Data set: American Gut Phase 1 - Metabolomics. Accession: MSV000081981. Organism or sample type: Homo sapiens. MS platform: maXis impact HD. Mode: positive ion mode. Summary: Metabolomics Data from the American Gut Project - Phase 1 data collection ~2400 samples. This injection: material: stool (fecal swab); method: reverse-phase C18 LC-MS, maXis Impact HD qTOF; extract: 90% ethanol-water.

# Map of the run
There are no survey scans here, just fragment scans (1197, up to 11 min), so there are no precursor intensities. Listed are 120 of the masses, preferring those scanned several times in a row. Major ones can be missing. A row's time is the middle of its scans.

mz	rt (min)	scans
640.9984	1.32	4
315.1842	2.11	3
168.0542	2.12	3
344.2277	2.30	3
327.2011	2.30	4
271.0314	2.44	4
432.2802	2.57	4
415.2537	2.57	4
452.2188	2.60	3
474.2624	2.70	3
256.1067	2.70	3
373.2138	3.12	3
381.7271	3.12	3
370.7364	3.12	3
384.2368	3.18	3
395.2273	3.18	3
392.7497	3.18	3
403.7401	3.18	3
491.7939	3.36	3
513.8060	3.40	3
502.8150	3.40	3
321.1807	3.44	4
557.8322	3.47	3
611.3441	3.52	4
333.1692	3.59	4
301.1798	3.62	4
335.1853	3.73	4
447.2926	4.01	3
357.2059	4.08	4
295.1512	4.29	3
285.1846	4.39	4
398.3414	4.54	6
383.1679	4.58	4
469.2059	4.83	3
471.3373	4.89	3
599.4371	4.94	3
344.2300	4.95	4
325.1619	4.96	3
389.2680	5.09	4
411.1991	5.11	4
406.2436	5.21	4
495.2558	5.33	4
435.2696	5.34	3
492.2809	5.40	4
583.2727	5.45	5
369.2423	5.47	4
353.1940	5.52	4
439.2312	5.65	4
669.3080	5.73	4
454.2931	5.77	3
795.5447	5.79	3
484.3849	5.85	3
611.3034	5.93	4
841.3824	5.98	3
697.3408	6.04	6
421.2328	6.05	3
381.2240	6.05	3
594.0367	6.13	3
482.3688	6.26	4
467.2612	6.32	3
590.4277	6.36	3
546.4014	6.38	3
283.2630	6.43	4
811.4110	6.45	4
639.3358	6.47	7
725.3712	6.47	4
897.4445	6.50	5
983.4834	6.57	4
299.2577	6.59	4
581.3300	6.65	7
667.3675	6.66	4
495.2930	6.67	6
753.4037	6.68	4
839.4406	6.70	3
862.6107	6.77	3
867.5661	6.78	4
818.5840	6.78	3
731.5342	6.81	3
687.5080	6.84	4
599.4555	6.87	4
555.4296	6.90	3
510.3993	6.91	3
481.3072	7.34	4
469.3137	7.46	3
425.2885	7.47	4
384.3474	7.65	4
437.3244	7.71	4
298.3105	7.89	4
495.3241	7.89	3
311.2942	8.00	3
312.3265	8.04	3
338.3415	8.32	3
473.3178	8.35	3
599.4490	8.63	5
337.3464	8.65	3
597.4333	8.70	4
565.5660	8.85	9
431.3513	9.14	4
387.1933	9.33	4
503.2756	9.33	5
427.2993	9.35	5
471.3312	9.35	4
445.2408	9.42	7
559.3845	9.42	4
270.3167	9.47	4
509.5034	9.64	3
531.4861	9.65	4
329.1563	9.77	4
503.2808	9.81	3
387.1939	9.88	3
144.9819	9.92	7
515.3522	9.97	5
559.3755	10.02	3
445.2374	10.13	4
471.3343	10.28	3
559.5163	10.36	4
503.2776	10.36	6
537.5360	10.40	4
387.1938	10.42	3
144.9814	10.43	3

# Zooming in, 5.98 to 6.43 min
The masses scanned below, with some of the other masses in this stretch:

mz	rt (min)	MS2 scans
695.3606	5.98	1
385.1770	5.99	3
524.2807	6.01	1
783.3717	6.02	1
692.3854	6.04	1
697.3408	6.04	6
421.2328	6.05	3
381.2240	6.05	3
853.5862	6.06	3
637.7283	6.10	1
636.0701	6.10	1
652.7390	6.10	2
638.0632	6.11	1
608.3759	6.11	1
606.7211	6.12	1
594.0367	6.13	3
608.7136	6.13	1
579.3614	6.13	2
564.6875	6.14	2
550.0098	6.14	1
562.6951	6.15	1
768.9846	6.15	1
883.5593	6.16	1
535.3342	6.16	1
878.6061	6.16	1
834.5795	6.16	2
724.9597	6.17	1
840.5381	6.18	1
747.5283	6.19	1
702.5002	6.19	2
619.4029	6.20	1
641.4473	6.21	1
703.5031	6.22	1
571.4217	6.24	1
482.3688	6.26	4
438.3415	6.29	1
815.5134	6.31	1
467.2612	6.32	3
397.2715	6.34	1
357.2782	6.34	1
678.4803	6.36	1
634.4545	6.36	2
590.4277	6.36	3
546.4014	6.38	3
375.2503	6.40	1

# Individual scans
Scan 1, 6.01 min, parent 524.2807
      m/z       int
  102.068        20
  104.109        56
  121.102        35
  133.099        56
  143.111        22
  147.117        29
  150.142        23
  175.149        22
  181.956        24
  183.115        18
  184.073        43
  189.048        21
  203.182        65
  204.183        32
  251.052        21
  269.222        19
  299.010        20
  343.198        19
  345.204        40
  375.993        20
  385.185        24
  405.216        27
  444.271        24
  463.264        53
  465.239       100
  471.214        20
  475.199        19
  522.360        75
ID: By mass alone: 147.117 C11H15+, 121.102 C9H13+.

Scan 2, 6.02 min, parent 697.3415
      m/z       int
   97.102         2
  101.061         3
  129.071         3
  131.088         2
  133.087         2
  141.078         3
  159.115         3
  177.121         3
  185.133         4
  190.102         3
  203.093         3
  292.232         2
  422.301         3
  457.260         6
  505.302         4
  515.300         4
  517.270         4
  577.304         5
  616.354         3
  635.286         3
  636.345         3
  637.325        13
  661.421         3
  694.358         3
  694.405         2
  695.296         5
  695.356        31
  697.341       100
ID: Best ion formula, uncertain: C33H54NaO14+. A better scan would help confirm this.

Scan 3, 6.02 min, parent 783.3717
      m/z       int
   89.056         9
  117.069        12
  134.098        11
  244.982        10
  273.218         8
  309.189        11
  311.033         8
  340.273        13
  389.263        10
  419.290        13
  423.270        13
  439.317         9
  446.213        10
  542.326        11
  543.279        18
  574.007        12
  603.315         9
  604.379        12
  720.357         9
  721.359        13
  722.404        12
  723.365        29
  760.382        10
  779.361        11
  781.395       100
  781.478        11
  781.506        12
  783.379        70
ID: By mass alone: 117.069 C9H9+.

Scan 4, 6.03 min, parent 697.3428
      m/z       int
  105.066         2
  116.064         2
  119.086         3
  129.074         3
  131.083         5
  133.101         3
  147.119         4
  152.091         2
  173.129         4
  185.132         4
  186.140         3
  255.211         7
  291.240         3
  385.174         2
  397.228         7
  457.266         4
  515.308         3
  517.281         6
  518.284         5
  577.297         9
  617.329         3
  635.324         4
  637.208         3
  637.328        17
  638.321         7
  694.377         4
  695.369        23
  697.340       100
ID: Best ion formula, uncertain: C33H54NaO14+. A better scan would help confirm this.

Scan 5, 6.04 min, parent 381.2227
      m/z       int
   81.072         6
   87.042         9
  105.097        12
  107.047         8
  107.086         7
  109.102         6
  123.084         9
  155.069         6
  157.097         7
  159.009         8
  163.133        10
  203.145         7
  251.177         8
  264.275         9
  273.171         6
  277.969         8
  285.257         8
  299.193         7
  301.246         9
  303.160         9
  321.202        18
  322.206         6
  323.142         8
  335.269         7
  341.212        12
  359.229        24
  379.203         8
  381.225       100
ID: Best ion formula, uncertain: C19H34NaO6+. A better scan would help confirm this.

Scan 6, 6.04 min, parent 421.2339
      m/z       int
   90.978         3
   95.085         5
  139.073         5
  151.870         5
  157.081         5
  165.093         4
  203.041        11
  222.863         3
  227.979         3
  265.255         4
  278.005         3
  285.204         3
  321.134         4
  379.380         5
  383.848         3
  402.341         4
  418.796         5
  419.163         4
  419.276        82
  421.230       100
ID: The ion is C18H39NaO7P+. A better scan would help confirm this.

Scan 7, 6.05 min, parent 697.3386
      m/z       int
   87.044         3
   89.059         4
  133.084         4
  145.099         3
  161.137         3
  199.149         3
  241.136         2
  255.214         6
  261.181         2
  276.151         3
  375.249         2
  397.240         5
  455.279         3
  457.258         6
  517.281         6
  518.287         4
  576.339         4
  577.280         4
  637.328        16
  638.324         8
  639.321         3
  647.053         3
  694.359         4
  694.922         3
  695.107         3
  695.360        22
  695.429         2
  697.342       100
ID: Best ion formula, uncertain: C33H54NaO14+. A better scan would help confirm this.

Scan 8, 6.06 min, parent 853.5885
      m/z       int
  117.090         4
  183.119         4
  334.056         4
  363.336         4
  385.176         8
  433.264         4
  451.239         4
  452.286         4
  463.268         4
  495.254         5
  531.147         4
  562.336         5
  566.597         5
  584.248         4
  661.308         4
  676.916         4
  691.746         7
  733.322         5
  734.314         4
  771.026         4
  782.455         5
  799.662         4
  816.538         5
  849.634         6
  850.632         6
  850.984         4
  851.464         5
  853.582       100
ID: Best ion formula, uncertain: C42H86NaO15+. Another ion of the same compound would help confirm this.

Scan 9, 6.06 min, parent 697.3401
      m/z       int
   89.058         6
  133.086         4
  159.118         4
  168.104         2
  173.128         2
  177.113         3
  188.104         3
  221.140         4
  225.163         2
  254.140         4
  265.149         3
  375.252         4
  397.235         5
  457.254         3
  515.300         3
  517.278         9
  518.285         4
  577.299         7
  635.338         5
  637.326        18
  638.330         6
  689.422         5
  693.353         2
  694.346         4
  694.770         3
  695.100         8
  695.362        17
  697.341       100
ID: Best ion formula, uncertain: C33H54NaO14+.

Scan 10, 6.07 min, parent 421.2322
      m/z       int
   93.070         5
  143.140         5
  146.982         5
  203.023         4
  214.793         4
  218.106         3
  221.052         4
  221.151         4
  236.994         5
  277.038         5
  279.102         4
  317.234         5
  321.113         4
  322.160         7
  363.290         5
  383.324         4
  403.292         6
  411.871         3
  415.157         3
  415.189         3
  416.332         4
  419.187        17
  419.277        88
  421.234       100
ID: Best ion formula, uncertain: C18H39NaO7P+.

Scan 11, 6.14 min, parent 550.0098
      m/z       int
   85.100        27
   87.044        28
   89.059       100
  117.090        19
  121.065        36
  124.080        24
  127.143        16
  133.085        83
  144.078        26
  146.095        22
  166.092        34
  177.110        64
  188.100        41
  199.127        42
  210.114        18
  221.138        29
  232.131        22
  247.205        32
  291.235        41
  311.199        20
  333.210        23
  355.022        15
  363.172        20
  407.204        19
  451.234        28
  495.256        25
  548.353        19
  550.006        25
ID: By mass alone: 121.065 C8H9O+, 89.059 C4H9O2+, 87.044 C4H7O2+.

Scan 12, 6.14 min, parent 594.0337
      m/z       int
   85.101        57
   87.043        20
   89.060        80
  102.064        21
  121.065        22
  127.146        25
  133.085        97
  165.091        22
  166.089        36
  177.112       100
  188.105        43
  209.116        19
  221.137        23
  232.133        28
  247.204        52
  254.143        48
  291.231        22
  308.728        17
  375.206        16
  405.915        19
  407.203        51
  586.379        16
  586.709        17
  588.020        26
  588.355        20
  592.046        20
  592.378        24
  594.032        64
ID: By mass alone: 121.065 C8H9O+, 89.060 C4H9O2+, 87.043 C4H7O2+, 85.101 C6H13+.

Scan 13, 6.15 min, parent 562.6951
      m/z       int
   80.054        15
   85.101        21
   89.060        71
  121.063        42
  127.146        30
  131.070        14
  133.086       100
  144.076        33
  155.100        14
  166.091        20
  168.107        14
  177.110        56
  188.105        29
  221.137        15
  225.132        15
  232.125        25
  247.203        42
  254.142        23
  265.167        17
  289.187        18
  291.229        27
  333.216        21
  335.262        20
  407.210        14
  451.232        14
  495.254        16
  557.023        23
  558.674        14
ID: By mass alone: 144.076 C5H10N3O2+, 133.086 C6H13O3+, 89.060 C4H9O2+, 85.101 C6H13+.

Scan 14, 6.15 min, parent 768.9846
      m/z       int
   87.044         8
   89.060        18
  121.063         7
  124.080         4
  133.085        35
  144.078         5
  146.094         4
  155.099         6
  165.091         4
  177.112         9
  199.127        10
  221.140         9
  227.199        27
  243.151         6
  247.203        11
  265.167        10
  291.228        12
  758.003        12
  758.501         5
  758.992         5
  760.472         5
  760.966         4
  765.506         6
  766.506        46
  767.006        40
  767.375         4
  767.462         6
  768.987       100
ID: By mass alone: 89.060 C4H9O2+, 87.044 C4H7O2+.

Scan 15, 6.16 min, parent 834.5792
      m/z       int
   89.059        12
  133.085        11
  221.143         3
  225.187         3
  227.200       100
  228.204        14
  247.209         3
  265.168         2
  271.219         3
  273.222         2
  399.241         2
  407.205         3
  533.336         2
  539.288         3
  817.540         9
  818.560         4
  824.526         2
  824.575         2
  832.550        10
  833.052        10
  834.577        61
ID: Likely CCCCCCCCCCCC(=O)OCCOCCOCCOCCOCCOCCOCCOCCOCCOCCOCCOCCOCCOCCO or a close isomer (C40H80O16, [M+NH4]+). Likely class: Fatty Acyls.
Assigned peaks:
  834.577: C40H84NO16+ (precursor)
  227.200: C14H27O2+
  133.085: C6H13O3+
  89.059: C4H9O2+

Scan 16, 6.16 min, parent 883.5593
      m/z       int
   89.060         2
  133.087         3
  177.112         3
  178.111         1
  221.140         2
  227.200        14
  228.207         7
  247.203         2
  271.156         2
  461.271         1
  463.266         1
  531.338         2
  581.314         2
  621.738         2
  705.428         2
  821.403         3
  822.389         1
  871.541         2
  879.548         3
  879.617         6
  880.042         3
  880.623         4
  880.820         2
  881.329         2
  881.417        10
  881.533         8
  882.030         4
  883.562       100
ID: [M+Na]+ of C42H84O17; a weak lead is CCCCCCCCCCCC(=O)OCCOCCOCCOCCOCCOCCOCCOCCOCCOCCOCCOCCOCCOCCOCCO or something close to it.

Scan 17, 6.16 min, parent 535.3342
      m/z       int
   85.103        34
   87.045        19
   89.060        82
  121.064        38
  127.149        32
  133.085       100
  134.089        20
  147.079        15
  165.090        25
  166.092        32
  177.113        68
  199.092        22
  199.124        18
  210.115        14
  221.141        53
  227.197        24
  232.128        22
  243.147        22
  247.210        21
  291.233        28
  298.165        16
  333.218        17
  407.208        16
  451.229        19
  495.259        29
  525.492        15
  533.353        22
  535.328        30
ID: By mass alone: 127.149 C9H19+, 89.060 C4H9O2+.

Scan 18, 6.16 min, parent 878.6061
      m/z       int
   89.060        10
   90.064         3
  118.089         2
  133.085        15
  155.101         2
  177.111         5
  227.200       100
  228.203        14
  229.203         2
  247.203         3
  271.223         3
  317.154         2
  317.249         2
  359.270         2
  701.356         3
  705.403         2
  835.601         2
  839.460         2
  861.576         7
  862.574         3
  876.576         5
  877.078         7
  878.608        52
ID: Elutes with scan 16, and the two masses fit one molecule, C42H84O17, as [M+Na]+ there and [M+NH4]+ here. Likely CCCCCCCCCCCC(=O)OCCOCCOCCOCCOCCOCCOCCOCCOCCOCCOCCOCCOCCOCCOCCO or a close isomer (C42H84O17, [M+NH4]+). Likely class: Fatty Acyls.
Assigned peaks:
  878.608: C42H88NO17+ (precursor)
  861.576: C42H85O17+ (loss of NH3)
  227.200: C14H27O2+
  133.085: C6H13O3+
  89.060: C4H9O2+

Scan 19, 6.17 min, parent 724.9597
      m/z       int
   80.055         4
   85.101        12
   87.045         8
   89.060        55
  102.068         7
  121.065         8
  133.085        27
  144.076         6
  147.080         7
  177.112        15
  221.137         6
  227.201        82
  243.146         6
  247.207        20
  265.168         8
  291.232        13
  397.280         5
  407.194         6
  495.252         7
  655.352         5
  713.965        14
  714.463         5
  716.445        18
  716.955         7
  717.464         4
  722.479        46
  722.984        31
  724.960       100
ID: By mass alone: 144.076 C5H10N3O2+, 121.065 C8H9O+, 89.060 C4H9O2+, 87.045 C4H7O2+, 85.101 C6H13+.

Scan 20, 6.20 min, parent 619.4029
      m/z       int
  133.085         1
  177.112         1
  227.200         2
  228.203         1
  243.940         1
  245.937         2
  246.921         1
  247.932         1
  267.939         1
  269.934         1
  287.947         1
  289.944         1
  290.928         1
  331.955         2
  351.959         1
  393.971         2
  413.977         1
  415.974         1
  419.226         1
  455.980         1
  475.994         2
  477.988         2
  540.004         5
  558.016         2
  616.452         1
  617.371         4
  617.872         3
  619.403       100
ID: The ion is C30H60NaO11+. A better scan would help confirm this.

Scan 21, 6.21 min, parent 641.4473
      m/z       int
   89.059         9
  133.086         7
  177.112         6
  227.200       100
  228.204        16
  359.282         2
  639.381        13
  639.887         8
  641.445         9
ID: Likely CCCCCCCCCCCC(=O)OCCOCCOCCOCCOCCOCCOCCOCCOCCOCCO or a close isomer (C32H64O12, [M+H]+). Likely class: Fatty Acyls.
Assigned peaks:
  641.445: C32H65O12+ (precursor)
  227.200: C14H27O2+
  177.112: C8H17O4+
  133.086: C6H13O3+
  89.059: C4H9O2+

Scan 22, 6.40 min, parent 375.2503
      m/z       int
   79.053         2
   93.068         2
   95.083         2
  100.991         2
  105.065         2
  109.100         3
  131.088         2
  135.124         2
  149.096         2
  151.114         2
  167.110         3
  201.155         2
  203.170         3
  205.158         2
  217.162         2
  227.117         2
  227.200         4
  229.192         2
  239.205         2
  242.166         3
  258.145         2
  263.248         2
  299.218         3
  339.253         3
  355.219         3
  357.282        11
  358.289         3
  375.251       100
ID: Best ion formula, uncertain: C21H36NaO4+. Another ion of the same compound would help confirm this.

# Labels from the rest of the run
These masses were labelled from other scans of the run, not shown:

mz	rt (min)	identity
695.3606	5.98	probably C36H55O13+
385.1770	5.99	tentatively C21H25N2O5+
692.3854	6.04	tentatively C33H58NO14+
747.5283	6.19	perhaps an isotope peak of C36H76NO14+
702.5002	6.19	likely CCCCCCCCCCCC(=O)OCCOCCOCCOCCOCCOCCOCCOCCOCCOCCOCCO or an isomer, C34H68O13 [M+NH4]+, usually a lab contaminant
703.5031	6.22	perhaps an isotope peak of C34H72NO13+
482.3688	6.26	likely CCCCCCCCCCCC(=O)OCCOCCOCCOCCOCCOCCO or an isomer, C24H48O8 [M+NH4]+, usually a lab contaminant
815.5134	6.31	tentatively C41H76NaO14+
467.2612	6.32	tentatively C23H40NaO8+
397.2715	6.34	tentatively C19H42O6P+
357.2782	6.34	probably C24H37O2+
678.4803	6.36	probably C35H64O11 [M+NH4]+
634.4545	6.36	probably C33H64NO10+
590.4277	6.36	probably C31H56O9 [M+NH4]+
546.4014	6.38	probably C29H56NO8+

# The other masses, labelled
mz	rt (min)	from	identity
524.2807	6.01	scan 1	not assigned
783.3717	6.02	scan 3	not assigned
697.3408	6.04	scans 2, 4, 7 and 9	tentatively C33H54NaO14+
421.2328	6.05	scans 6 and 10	probably C18H39NaO7P+
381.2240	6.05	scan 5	tentatively C19H34NaO6+
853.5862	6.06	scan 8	tentatively C42H86NaO15+
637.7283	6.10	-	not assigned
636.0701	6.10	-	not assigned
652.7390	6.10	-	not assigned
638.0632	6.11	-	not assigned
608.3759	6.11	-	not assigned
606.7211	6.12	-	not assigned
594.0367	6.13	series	probably a PEG-type polymer or detergent, one of a series with steps of C2H4O
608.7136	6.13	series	probably a PEG-type polymer or detergent, one of a series with steps of C2H4O
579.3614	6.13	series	probably a PEG-type polymer or detergent, one of a series with steps of C2H4O
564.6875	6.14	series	probably a PEG-type polymer or detergent, one of a series with steps of C2H4O
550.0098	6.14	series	probably a PEG-type polymer or detergent, one of a series with steps of C2H4O
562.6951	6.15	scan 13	not assigned
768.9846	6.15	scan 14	not assigned
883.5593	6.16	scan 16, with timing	probably [M+Na]+ of the molecule that gives 878.6061 (C42H84O17), usually a lab contaminant
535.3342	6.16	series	probably a PEG-type polymer or detergent, one of a series with steps of C2H4O
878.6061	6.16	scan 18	likely CCCCCCCCCCCC(=O)OCCOCCOCCOCCOCCOCCOCCOCCOCCOCCOCCOCCOCCOCCOCCO or an isomer, C42H84O17 [M+NH4]+, usually a lab contaminant
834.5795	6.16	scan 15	likely CCCCCCCCCCCC(=O)OCCOCCOCCOCCOCCOCCOCCOCCOCCOCCOCCOCCOCCOCCO or an isomer, C40H80O16 [M+NH4]+, usually a lab contaminant
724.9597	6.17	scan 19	not assigned
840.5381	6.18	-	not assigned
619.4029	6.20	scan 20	probably C30H60NaO11+
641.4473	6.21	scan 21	likely CCCCCCCCCCCC(=O)OCCOCCOCCOCCOCCOCCOCCOCCOCCOCCO or an isomer, C32H64O12 [M+H]+, usually a lab contaminant
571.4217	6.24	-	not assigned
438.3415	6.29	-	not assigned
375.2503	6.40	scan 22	tentatively C21H36NaO4+

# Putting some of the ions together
- At 6.16 min, 2 masses probably come from one molecule, likely CCCCCCCCCCCC(=O)OCCOCCOCCOCCOCCOCCOCCOCCOCCOCCOCCOCCOCCOCCOCCO or an isomer (C42H84O17), usually a lab contaminant: 878.6061 [M+NH4]+ and 883.5593 [M+Na]+.